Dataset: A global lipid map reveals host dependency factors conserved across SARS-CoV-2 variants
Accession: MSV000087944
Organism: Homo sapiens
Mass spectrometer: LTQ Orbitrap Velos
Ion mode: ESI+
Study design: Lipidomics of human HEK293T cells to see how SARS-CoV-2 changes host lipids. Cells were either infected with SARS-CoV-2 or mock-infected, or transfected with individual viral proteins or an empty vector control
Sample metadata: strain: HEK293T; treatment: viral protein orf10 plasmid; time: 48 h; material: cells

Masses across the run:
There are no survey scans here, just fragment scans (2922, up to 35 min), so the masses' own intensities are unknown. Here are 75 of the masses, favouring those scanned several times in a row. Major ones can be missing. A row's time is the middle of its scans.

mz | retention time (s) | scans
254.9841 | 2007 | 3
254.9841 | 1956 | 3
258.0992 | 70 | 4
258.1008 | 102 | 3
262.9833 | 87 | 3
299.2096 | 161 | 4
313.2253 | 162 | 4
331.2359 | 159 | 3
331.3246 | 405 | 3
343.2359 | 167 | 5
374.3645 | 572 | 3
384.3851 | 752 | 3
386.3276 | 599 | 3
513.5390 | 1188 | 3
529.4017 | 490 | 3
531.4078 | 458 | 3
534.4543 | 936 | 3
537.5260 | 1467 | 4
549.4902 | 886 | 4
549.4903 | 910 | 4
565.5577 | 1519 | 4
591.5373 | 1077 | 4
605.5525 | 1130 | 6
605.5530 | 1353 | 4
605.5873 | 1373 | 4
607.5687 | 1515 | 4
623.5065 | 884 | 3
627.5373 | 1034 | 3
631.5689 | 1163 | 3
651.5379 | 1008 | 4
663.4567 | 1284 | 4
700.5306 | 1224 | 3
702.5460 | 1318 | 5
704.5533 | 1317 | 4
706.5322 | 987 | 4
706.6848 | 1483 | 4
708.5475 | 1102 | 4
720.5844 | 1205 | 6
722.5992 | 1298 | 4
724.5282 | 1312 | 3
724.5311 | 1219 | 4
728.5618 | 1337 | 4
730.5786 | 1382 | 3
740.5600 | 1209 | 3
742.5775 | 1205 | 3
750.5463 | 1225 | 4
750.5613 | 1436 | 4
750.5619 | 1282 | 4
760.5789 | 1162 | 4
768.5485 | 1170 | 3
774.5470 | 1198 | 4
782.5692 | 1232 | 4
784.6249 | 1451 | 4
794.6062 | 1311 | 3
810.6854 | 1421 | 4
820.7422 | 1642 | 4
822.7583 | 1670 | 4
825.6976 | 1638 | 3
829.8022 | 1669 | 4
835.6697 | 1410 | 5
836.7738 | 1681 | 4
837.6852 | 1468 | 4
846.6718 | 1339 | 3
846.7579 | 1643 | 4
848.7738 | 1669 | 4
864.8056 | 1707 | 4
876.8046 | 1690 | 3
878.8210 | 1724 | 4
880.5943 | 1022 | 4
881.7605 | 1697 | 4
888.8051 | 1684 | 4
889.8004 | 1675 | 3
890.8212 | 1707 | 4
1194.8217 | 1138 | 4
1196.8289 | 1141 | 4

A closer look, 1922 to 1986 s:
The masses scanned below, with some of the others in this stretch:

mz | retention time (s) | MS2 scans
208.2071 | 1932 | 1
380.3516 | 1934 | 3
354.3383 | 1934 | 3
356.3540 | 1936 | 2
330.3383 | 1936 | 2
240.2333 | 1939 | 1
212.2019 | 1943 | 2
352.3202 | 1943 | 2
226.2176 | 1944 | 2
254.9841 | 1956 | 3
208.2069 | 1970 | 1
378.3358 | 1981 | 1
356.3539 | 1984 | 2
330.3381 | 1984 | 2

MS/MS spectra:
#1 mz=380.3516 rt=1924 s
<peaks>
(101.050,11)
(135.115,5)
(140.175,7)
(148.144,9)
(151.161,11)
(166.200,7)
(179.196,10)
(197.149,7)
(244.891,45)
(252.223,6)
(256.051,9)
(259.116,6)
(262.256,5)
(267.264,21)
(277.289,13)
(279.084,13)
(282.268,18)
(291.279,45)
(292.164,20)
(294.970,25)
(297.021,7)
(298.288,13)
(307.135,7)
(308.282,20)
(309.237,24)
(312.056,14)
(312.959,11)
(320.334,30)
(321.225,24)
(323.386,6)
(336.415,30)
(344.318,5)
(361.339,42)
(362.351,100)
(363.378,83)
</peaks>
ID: Ion formula probably C22H47NNaO2+. Another ion of the same compound would help confirm this. Much of the strong signal is not assigned to this ion.

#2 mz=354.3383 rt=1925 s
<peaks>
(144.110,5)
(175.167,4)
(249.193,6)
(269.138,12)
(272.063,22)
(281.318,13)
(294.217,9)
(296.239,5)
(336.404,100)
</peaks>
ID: Ion formula probably C22H44NO2+. This scan alone may not settle the call. Much of the strong signal is not assigned to this ion.

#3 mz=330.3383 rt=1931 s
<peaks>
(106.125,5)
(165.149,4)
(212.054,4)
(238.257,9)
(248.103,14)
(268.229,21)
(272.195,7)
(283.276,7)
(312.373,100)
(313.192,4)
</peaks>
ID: Ion formula probably C20H44NO2+. This scan alone may not settle the call. Much of the strong signal is not assigned to this ion.

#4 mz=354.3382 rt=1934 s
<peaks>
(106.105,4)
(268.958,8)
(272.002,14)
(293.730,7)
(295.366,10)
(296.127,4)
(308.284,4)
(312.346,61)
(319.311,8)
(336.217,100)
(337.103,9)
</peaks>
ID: Ion formula probably C22H44NO2+. Much of the strong signal is not assigned to this ion.

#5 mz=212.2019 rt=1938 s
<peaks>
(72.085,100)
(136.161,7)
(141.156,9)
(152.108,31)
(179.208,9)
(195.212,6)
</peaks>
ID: Ion formula probably C13H26NO+. Much of the strong signal is not assigned to this ion.

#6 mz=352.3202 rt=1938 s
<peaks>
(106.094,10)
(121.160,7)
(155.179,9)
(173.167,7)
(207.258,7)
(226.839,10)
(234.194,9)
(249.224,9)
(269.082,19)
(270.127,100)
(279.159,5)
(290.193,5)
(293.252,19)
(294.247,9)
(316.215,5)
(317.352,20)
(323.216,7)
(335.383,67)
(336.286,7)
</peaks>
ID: Ion formula probably C20H43NNaO2+. Another ion of the same compound would help confirm this. Much of the strong signal is not assigned to this ion.

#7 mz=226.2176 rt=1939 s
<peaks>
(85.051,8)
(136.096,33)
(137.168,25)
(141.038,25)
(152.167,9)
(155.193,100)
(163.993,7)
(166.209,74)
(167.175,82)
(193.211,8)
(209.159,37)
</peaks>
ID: Ion formula probably C14H28NO+. This scan alone may not settle the call. Much of the strong signal is not assigned to this ion.

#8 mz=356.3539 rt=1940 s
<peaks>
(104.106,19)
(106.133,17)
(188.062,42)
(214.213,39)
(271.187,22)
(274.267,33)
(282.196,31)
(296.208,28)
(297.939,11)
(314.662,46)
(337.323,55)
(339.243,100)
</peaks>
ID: The ion is C22H46NO2+.

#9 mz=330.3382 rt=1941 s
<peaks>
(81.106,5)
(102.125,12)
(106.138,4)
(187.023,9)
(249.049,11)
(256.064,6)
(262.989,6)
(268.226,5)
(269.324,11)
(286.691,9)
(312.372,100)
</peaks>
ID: Ion formula probably C20H44NO2+. Much of the strong signal is not assigned to this ion.

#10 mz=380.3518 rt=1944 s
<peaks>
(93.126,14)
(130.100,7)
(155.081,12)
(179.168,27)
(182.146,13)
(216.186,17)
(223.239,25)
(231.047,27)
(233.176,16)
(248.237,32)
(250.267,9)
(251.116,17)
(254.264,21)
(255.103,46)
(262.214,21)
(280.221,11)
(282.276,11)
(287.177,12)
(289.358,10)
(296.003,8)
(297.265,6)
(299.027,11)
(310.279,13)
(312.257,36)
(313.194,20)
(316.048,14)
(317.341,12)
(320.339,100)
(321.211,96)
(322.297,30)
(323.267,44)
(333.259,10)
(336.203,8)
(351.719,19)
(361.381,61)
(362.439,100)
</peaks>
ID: The ion is C22H47NNaO2+. Another ion of the same compound would help confirm this.

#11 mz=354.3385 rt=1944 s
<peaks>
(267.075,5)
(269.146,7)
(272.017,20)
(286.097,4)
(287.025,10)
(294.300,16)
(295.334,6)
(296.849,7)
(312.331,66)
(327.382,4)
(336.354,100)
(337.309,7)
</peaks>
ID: The ion is C22H44NO2+. This scan alone may not settle the call. Much of the strong signal is not assigned to this ion.

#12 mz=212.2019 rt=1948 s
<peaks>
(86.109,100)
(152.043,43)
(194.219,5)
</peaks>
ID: The ion is C13H26NO+.

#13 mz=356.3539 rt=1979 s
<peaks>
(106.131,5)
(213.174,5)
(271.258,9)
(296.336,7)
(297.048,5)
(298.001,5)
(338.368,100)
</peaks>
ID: Ion formula probably C22H46NO2+. Much of the strong signal is not assigned to this ion.

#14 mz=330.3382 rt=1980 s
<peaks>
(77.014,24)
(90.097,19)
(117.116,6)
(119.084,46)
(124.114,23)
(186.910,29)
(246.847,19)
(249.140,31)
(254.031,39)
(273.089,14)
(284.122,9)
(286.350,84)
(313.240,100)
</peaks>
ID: Ion formula probably C20H44NO2+. Much of the strong signal is not assigned to this ion.

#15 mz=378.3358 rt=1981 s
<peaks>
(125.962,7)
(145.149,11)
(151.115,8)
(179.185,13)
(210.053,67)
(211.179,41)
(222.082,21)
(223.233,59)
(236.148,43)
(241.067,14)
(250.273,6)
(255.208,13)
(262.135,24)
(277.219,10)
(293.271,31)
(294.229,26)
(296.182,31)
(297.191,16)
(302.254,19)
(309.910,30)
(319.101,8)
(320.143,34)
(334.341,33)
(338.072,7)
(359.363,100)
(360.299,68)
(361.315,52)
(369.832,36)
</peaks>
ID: The ion is C22H45NNaO2+. Another ion of the same compound would help confirm this. Much of the strong signal is not assigned to this ion.

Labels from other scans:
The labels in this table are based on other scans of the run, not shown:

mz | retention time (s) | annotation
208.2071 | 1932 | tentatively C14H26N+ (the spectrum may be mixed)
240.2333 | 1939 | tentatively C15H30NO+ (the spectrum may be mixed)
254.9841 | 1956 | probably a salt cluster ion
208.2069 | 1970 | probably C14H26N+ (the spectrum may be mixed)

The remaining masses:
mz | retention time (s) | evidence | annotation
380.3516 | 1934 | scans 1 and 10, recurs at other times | tentatively C22H47NNaO2+ (the spectrum may be mixed) (perhaps background, or a peak's tail)
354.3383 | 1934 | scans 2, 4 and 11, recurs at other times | tentatively C22H44NO2+ (the spectrum may be mixed) (perhaps background, or a peak's tail)
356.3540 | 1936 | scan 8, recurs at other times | probably C22H46NO2+ (perhaps background, or a peak's tail)
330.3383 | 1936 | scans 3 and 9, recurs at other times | tentatively C20H44NO2+ (the spectrum may be mixed) (perhaps background, or a peak's tail)
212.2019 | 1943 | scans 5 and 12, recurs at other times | tentatively C13H26NO+ (the spectrum may be mixed) (perhaps background, or a peak's tail)
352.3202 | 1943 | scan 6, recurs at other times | tentatively C20H43NNaO2+ (the spectrum may be mixed) (perhaps background, or a peak's tail)
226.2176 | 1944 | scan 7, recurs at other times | tentatively C14H28NO+ (the spectrum may be mixed) (perhaps background, or a peak's tail)
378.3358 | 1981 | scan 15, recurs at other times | probably C22H45NNaO2+ (the spectrum may be mixed) (perhaps background, or a peak's tail)
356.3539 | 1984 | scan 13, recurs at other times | tentatively C22H46NO2+ (the spectrum may be mixed) (perhaps background, or a peak's tail)
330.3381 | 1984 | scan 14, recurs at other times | tentatively C20H44NO2+ (the spectrum may be mixed) (perhaps background, or a peak's tail)